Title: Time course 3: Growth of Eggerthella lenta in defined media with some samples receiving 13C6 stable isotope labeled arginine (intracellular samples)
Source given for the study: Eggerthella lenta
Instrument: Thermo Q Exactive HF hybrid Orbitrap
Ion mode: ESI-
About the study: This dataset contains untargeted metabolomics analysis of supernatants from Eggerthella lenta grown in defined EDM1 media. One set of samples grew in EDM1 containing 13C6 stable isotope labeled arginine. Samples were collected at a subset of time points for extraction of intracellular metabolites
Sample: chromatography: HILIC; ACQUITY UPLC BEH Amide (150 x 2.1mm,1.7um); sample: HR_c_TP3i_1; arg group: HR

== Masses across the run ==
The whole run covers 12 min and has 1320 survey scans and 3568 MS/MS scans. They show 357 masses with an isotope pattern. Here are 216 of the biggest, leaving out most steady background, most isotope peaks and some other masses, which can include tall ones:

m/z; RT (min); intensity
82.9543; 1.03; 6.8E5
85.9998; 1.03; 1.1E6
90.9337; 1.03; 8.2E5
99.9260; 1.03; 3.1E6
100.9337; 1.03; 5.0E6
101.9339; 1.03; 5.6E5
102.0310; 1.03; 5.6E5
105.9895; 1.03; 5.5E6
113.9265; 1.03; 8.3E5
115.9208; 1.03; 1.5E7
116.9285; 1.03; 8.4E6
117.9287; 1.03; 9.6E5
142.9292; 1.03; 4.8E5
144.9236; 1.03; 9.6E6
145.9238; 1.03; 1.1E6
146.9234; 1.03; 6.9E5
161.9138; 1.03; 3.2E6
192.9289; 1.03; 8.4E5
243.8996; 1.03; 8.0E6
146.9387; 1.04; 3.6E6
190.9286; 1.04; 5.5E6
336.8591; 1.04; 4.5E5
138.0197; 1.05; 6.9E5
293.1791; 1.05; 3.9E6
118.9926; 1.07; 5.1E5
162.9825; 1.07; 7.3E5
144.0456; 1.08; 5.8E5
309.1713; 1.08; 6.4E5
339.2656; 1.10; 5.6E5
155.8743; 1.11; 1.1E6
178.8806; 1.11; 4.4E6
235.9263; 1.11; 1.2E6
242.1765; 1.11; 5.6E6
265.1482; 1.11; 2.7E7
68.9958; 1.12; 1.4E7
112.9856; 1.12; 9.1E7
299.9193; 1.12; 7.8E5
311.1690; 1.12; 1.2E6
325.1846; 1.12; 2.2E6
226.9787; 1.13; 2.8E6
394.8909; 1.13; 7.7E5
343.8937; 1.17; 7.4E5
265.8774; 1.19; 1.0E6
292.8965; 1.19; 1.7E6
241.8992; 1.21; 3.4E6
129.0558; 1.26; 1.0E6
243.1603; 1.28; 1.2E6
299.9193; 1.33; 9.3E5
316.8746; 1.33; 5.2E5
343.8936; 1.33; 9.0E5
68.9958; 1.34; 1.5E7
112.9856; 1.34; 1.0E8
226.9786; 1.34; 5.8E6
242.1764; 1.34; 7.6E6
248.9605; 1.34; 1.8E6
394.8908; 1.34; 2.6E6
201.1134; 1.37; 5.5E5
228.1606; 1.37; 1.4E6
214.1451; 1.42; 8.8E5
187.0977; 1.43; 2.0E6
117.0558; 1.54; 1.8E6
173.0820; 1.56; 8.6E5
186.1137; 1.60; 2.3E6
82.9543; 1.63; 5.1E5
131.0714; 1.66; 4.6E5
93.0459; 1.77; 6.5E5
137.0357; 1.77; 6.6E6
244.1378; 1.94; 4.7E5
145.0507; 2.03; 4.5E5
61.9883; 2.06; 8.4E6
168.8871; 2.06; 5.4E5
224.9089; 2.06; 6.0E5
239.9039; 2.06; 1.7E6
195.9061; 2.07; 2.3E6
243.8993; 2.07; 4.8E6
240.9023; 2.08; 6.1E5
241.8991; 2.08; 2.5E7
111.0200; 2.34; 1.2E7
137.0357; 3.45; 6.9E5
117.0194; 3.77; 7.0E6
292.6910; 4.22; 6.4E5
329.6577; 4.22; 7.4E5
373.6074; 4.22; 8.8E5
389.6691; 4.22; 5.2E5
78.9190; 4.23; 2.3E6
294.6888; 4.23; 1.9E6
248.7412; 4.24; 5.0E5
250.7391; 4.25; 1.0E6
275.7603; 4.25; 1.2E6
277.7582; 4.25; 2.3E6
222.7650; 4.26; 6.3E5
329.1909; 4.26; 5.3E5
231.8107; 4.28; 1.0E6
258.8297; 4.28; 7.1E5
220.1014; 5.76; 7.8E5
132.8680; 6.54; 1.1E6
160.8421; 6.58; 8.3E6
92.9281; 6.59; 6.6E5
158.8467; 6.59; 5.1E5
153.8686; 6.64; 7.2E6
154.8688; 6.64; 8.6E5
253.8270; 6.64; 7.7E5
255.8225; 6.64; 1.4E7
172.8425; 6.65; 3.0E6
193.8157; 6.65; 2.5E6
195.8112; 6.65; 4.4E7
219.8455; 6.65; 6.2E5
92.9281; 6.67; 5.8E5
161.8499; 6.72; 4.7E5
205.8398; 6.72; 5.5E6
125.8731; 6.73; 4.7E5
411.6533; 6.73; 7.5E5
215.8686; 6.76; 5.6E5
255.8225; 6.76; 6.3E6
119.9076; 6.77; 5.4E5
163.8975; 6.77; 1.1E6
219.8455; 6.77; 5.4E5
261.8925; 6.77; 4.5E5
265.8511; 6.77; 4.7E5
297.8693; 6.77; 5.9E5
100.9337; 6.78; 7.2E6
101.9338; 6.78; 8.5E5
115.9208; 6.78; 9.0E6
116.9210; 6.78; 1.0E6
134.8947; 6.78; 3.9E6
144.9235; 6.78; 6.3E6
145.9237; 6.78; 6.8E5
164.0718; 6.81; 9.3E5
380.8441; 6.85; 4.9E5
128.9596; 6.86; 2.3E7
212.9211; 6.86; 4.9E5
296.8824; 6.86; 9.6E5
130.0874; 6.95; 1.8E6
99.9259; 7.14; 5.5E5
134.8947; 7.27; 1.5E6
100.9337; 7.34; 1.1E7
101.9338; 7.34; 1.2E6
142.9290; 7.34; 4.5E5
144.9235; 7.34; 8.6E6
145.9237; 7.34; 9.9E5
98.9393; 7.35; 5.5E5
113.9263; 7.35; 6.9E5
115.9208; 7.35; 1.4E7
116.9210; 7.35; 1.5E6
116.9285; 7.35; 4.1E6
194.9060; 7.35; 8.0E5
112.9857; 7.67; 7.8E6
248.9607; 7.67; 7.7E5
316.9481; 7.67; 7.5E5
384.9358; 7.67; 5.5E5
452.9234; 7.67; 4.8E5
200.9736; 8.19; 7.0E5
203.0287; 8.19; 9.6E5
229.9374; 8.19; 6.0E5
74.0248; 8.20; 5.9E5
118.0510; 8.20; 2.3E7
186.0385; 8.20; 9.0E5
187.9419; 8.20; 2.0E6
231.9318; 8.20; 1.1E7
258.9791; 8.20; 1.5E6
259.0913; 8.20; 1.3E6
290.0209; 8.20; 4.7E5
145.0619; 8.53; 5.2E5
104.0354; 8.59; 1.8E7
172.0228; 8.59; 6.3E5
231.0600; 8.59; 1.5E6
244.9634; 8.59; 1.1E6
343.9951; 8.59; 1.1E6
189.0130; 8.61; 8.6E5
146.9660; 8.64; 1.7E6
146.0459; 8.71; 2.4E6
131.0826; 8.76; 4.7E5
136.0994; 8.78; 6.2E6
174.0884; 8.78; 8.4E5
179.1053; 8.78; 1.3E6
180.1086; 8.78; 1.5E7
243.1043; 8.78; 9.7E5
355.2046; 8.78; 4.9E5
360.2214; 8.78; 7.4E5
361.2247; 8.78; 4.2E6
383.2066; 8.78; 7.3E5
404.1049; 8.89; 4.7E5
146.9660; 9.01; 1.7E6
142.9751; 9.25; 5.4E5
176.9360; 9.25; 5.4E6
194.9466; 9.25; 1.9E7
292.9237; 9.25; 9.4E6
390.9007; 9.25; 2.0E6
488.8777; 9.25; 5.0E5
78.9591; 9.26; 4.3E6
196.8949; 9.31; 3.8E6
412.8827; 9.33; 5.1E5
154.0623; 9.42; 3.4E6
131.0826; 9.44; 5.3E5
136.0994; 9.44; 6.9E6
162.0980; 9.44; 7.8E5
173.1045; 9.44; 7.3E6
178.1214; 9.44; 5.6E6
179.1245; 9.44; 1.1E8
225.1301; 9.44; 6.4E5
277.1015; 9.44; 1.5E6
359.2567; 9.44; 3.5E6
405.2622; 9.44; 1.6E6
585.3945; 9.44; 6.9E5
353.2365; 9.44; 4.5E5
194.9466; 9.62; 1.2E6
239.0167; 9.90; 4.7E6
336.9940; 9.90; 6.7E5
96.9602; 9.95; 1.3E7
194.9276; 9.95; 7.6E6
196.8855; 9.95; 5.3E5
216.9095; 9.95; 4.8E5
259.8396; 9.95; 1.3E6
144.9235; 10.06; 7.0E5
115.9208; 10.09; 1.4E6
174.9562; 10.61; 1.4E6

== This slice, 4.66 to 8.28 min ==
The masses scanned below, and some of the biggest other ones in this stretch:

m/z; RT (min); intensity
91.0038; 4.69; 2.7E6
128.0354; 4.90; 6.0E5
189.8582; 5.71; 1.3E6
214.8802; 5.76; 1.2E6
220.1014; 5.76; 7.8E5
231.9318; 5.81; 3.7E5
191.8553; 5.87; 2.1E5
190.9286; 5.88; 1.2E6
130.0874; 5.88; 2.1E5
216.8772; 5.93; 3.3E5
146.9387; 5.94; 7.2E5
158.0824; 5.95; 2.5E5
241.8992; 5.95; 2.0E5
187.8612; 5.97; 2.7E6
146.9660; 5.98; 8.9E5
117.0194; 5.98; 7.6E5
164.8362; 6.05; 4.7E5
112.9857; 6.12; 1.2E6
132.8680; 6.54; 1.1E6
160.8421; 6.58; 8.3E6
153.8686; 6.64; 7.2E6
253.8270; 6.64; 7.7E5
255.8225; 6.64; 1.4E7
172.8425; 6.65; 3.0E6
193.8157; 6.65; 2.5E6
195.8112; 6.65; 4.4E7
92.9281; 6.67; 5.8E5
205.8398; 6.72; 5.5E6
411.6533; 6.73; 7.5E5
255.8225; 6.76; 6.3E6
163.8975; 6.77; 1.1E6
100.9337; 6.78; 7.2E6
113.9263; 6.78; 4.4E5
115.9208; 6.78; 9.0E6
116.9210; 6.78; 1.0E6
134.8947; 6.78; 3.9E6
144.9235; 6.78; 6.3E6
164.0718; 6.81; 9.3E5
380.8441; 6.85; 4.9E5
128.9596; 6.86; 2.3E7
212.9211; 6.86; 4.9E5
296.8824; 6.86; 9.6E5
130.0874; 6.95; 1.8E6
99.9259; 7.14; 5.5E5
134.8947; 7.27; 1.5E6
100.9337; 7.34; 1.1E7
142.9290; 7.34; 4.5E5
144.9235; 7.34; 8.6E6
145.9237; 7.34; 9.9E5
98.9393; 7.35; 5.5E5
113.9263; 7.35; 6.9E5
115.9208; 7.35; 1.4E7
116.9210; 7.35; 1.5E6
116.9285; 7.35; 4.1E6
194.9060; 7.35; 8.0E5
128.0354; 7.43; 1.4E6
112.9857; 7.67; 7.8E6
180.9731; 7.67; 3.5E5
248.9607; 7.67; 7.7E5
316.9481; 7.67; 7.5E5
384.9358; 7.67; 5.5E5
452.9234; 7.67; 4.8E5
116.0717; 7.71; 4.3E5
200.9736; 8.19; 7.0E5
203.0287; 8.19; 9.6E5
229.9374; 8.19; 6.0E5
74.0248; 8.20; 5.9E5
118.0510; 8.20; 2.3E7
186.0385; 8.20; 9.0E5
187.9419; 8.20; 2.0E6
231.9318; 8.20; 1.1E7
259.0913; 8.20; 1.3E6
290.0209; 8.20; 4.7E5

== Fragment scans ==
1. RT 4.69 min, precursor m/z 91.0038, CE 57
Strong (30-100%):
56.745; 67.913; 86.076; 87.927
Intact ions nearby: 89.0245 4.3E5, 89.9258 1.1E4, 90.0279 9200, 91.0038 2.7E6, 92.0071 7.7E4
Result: Ion formula probably C2H3O4-. Some main peaks are unassigned, so the spectrum may be mixed.

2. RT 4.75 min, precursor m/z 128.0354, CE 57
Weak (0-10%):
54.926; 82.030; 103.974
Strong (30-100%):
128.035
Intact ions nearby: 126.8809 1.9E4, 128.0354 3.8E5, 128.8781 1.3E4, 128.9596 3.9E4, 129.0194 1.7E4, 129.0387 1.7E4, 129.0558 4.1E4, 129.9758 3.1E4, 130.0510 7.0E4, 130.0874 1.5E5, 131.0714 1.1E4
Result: Ion formula C5H6NO3-; adduct and structure open.

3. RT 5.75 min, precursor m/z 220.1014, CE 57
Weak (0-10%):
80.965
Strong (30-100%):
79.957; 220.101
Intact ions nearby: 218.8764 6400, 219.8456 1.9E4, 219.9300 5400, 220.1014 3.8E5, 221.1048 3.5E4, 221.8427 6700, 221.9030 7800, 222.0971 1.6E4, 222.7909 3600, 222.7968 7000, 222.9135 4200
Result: C9H18NO3S-; most likely C9H19NO3S as [M-H]-. No structure assigned. Estimated probability 0.97.
Structure candidates for C9H19NO3S [M-H]-, most likely first: CAPS, O=S(=O)(O)CCCNC1CCCCC1: 0.46; C[N+]1(CCCS(=O)(=O)[O-])CCCCC1: 0.07; none of these: 0.47

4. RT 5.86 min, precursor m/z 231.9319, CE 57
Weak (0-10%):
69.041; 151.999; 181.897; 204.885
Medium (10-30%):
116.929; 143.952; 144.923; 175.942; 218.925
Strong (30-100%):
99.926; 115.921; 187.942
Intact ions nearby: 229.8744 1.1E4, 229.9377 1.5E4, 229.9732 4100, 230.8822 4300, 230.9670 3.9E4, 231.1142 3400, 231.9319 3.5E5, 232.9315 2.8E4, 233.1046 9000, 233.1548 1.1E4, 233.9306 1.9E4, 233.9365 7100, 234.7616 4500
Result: Likely inorganic or metal-containing ion. Estimated probability 0.80.

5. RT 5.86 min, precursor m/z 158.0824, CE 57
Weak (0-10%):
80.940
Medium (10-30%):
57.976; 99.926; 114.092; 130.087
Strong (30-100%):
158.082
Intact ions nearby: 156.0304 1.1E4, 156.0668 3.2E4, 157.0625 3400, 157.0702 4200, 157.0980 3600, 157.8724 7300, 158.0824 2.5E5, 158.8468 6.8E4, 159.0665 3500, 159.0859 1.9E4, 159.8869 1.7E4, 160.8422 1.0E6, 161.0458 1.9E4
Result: C7H12NO3-; most likely C7H13NO3 as [M-H]-. No structure assigned. Estimated probability 0.80.
Structure candidates for C7H13NO3 [M-H]-, most likely first: 2-formamido-4-methylpentanoic acid, CC(C)CC(NC=O)C(=O)O: 0.15; 2-formamido-3-methylpentanoic acid, CCC(C)C(NC=O)C(=O)O: 0.07; none of these: 0.78
Peak assignments: 114.092 C6H12NO-; 130.087 C6H12NO2-; 158.082 precursor

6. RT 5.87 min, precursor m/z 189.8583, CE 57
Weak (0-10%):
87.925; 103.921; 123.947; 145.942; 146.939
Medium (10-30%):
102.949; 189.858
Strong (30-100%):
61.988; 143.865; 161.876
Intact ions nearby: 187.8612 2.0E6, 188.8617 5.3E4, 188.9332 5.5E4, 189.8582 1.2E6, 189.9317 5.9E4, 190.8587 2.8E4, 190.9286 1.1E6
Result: Likely inorganic or metal-containing ion. Estimated probability 0.80.

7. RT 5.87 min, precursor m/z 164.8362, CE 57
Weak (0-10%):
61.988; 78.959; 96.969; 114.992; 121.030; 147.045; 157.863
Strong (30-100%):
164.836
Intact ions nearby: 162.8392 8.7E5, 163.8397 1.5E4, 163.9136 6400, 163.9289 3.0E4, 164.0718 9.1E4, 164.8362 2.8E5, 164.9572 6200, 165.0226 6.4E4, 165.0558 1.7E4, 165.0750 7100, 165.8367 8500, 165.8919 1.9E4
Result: Likely inorganic or metal-containing ion. A better scan would help confirm this. Estimated probability 0.78.

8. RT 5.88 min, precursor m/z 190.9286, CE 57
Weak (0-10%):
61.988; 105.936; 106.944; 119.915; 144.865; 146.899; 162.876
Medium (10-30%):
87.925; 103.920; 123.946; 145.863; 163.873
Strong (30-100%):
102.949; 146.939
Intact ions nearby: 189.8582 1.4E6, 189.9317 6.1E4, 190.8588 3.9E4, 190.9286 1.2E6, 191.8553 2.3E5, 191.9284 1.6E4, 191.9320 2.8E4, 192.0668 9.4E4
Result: Likely inorganic or metal-containing ion. Estimated probability 0.80.

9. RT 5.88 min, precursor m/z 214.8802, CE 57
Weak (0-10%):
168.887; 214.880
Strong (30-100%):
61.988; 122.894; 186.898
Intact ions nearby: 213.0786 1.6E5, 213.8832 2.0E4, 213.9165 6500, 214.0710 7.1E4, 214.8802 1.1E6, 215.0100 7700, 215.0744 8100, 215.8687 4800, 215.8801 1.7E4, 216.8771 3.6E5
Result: Likely inorganic or metal-containing ion. Estimated probability 0.80.

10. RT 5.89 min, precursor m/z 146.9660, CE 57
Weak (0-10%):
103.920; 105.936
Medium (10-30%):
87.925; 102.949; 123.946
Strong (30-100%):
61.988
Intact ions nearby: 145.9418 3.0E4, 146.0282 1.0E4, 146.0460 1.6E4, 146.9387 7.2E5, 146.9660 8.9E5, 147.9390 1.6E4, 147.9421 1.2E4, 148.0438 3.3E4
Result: Likely inorganic or metal-containing ion. A better scan would help confirm this. Estimated probability 0.78.

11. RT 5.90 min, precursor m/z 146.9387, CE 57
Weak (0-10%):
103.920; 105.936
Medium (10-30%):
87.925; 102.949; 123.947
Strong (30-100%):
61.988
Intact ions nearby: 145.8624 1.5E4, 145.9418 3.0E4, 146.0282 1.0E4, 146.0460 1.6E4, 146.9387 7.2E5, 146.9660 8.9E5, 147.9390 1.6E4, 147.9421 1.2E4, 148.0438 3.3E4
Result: Likely inorganic or metal-containing ion. Estimated probability 0.80. The spectrum may be mixed.

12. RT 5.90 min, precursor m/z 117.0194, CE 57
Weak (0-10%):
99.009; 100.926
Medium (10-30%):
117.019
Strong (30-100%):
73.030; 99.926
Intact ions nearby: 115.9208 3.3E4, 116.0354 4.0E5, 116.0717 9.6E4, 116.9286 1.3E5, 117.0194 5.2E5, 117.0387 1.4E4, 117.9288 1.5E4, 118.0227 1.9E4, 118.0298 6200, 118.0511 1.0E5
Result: [M-H]- of C4H6O4, probably Succinic acid, O=C(O)CCC(=O)O. Estimated probability 0.75.
Structure candidates for C4H6O4 [M-H]-, most likely first: Succinic acid, O=C(O)CCC(=O)O: 0.75; none of these: 0.25
Peak assignments: 73.030 C3H5O2-; 99.009 C4H3O3-; 117.019 precursor

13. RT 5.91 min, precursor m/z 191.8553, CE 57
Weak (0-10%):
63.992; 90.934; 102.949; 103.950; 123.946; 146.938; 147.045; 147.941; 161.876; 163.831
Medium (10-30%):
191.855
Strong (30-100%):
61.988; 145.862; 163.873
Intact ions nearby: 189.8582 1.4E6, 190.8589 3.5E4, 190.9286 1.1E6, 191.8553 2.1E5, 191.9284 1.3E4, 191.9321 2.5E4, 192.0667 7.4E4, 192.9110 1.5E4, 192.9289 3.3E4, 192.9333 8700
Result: Likely inorganic or metal-containing ion. Estimated probability 0.80.

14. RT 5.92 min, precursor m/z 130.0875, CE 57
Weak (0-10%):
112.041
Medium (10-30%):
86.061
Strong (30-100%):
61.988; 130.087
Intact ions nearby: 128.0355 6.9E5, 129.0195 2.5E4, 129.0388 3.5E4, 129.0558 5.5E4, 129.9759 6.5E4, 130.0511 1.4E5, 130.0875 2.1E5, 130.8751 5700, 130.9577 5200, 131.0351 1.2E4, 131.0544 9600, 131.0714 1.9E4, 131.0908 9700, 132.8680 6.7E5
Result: Ion formula probably C6H12NO2-. The spectrum may be mixed.

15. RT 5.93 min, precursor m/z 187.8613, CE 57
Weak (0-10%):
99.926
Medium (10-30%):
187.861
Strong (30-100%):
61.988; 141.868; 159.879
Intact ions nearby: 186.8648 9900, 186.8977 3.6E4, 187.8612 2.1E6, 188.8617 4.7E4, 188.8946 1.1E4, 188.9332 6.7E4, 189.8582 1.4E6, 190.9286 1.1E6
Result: Likely inorganic or metal-containing ion. Estimated probability 0.80.

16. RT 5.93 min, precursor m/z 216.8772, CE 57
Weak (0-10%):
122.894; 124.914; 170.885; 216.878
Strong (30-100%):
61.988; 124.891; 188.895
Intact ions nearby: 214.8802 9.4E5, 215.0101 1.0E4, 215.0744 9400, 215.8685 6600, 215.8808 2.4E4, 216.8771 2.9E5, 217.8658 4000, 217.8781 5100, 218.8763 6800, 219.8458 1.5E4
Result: Likely inorganic or metal-containing ion. Estimated probability 0.80.

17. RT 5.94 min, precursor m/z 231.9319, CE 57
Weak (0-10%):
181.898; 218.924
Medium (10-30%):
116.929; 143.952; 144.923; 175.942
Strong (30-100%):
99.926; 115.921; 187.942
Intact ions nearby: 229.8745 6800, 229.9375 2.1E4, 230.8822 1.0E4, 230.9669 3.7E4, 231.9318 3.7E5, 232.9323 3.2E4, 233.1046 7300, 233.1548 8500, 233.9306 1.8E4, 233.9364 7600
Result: Likely inorganic or metal-containing ion. Estimated probability 0.80.

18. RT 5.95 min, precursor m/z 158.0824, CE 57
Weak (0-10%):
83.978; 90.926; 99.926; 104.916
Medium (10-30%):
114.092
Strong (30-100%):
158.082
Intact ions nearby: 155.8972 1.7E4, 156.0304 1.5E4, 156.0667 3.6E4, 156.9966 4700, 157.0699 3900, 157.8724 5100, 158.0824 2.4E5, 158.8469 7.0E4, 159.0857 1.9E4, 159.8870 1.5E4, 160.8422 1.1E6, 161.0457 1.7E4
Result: C7H12NO3-; most likely C7H13NO3 as [M-H]-. No structure assigned.

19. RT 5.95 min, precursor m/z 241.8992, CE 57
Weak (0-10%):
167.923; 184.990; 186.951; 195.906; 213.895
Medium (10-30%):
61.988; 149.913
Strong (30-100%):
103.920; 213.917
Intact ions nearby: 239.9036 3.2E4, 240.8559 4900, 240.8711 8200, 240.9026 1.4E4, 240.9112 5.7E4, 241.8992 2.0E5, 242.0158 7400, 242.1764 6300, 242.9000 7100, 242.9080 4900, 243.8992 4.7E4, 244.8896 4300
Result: Likely inorganic or metal-containing ion. Estimated probability 0.80.

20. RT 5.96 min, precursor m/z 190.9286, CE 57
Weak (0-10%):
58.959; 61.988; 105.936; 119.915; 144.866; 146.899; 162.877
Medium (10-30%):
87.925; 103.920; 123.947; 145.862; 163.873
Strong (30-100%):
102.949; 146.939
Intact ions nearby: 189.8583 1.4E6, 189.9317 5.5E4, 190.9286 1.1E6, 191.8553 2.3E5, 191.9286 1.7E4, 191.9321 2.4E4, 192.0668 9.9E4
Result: Likely inorganic or metal-containing ion. Estimated probability 0.80.

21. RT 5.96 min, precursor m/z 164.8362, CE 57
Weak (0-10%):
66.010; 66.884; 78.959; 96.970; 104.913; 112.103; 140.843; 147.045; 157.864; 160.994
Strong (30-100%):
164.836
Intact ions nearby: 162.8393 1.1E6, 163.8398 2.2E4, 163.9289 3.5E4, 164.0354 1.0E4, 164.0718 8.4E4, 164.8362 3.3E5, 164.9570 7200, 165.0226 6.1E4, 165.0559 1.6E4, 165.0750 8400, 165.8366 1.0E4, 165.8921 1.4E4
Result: Likely inorganic or metal-containing ion. Estimated probability 0.80.

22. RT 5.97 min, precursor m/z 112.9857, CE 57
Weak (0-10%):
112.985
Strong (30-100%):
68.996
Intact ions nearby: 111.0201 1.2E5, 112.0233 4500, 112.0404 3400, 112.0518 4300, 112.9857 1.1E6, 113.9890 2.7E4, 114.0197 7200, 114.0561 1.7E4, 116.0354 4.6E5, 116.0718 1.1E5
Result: [M-H]- of C2HF3O2; best candidate, uncertain: Trifluoroacetic acid, O=C(O)C(F)(F)F. Estimated probability 0.65.
Structure candidates for C2HF3O2 [M-H]-, most likely first: Trifluoroacetic acid, O=C(O)C(F)(F)F: 0.65; 2,2-difluoro-2-hydroxyacetyl fluoride, O=C(F)C(O)(F)F: 0.07; 3,3,4-trifluorodioxetane, FC1OOC1(F)F: 0.04; none of these: 0.24
Peak assignments: 68.996 CF3-; 112.985 precursor

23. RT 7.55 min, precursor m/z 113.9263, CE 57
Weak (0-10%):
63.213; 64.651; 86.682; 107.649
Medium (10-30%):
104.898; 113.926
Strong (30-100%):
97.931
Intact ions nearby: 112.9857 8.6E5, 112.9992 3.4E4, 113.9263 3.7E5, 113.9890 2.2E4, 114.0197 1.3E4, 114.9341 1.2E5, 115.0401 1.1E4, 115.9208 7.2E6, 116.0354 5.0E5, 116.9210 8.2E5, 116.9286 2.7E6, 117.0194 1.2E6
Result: Likely inorganic or metal-containing ion. A better scan would help confirm this. Estimated probability 0.78.

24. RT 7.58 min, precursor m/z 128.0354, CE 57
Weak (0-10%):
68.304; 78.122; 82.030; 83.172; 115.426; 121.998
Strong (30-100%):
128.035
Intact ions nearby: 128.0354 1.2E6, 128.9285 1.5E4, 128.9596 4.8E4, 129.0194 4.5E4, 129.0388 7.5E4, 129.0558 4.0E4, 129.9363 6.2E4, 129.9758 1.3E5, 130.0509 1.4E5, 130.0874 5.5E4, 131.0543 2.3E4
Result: Ion formula C5H6NO3-; adduct and structure open. A better scan would help confirm this.

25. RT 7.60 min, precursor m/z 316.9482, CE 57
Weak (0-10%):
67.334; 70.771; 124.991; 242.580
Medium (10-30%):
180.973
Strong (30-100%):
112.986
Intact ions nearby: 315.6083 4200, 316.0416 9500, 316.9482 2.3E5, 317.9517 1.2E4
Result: Reads as salt cluster ion (C5H5O10Na4-). A better scan would help confirm this. Estimated probability 0.89.

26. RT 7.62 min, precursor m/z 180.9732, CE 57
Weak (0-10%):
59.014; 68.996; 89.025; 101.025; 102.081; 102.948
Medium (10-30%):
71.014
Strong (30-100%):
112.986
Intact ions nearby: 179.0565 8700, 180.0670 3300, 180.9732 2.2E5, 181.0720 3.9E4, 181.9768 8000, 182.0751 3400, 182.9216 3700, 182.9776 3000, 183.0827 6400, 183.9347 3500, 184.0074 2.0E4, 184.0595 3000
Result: C3HF3NaO4-; most likely C2HF3O2 as [M-H+HCOONa]-. No structure assigned. This ion alone may not settle the call. Estimated probability 0.91.
Peak assignments: 68.996 CF3-; 112.986 C2F3O2-

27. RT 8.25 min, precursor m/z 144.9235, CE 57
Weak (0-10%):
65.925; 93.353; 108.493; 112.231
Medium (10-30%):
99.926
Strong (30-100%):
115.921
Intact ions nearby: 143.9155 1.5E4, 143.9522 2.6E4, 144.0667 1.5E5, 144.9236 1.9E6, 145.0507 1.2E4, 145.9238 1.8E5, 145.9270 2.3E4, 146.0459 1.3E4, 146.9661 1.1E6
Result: Likely inorganic or metal-containing ion. Estimated probability 0.80.

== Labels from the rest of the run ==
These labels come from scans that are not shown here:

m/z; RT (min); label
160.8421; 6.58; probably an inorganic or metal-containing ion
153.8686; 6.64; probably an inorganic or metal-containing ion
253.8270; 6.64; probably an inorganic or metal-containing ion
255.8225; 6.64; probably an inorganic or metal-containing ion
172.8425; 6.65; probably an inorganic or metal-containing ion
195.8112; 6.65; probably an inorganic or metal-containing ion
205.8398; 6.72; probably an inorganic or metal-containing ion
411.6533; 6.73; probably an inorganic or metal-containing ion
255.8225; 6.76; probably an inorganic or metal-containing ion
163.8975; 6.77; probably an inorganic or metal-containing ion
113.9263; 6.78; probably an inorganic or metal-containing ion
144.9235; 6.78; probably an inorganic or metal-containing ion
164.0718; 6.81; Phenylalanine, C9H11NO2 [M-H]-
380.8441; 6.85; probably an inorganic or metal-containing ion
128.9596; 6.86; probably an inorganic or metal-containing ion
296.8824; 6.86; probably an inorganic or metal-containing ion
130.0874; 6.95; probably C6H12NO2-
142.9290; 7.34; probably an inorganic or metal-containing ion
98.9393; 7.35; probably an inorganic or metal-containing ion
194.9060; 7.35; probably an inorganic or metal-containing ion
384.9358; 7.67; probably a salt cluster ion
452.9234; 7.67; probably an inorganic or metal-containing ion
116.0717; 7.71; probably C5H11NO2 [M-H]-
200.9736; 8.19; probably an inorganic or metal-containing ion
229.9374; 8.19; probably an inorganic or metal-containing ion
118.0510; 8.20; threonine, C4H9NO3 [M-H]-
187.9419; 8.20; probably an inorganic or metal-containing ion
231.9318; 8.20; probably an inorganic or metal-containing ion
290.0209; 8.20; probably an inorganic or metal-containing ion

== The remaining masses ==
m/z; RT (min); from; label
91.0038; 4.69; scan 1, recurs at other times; tentatively C2H3O4- (the spectrum may be mixed) (perhaps background, or a peak's tail)
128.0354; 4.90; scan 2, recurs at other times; probably C5H6NO3- (perhaps background, or a peak's tail)
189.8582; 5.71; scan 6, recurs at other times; probably an inorganic or metal-containing ion (perhaps background, or a peak's tail)
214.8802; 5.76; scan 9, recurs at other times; probably an inorganic or metal-containing ion (perhaps background, or a peak's tail)
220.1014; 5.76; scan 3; probably C9H19NO3S [M-H]-
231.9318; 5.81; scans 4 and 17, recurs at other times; probably an inorganic or metal-containing ion (perhaps background, or a peak's tail)
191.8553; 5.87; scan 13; probably an inorganic or metal-containing ion
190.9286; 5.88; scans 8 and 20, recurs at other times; probably an inorganic or metal-containing ion (perhaps background, or a peak's tail)
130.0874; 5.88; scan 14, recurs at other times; tentatively C6H12NO2- (the spectrum may be mixed) (perhaps background, or a peak's tail)
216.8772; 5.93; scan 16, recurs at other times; probably an inorganic or metal-containing ion (perhaps background, or a peak's tail)
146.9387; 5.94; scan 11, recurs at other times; probably an inorganic or metal-containing ion (perhaps background, or a peak's tail)
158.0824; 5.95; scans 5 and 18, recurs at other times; probably C7H13NO3 [M-H]- (perhaps background, or a peak's tail)
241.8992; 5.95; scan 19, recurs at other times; probably an inorganic or metal-containing ion (perhaps background, or a peak's tail)
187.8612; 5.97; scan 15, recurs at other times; probably an inorganic or metal-containing ion (perhaps background, or a peak's tail)
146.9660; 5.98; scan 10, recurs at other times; probably an inorganic or metal-containing ion (perhaps background, or a peak's tail)
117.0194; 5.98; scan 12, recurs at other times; likely Succinic acid, C4H6O4 [M-H]- (perhaps background, or a peak's tail)
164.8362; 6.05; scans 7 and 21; probably an inorganic or metal-containing ion
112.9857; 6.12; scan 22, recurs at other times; tentatively Trifluoroacetic acid, C2HF3O2 [M-H]-, usually a lab contaminant (perhaps background, or a peak's tail)
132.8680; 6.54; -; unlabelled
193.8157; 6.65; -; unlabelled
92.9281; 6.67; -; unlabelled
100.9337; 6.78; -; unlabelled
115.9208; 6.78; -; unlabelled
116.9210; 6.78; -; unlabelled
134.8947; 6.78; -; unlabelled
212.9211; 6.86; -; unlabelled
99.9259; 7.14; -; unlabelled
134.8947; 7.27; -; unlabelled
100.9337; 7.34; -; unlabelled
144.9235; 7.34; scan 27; probably an inorganic or metal-containing ion
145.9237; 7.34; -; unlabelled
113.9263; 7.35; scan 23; probably an inorganic or metal-containing ion
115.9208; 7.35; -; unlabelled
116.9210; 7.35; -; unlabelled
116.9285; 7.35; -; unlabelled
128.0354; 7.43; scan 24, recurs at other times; probably C5H6NO3- (perhaps background, or a peak's tail)
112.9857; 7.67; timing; probably [M-H]- of the molecule that gives 180.9731 (C2HF3O2)
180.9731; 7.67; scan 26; probably C2HF3O2 [M-H+HCOONa]-
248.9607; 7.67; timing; probably [2M+Na-2H]- of the molecule that gives 180.9731 (C2HF3O2)
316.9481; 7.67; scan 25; probably a salt cluster ion
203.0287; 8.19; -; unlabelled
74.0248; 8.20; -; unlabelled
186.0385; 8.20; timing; probably [M-H+HCOONa]- of the molecule that gives 118.0510 (threonine)
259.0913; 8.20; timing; probably [2M+Na-2H]- of the molecule that gives 118.0510 (threonine)

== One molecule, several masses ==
- At 7.67 min, 3 masses probably come from one molecule, C2HF3O2: 180.9731 [M-H+HCOONa]-, 112.9857 [M-H]- and 248.9607 [2M+Na-2H]-.
- At 8.20 min, 3 masses probably come from one molecule, threonine (C4H9NO3): 118.0510 [M-H]-, 186.0385 [M-H+HCOONa]- and 259.0913 [2M+Na-2H]-.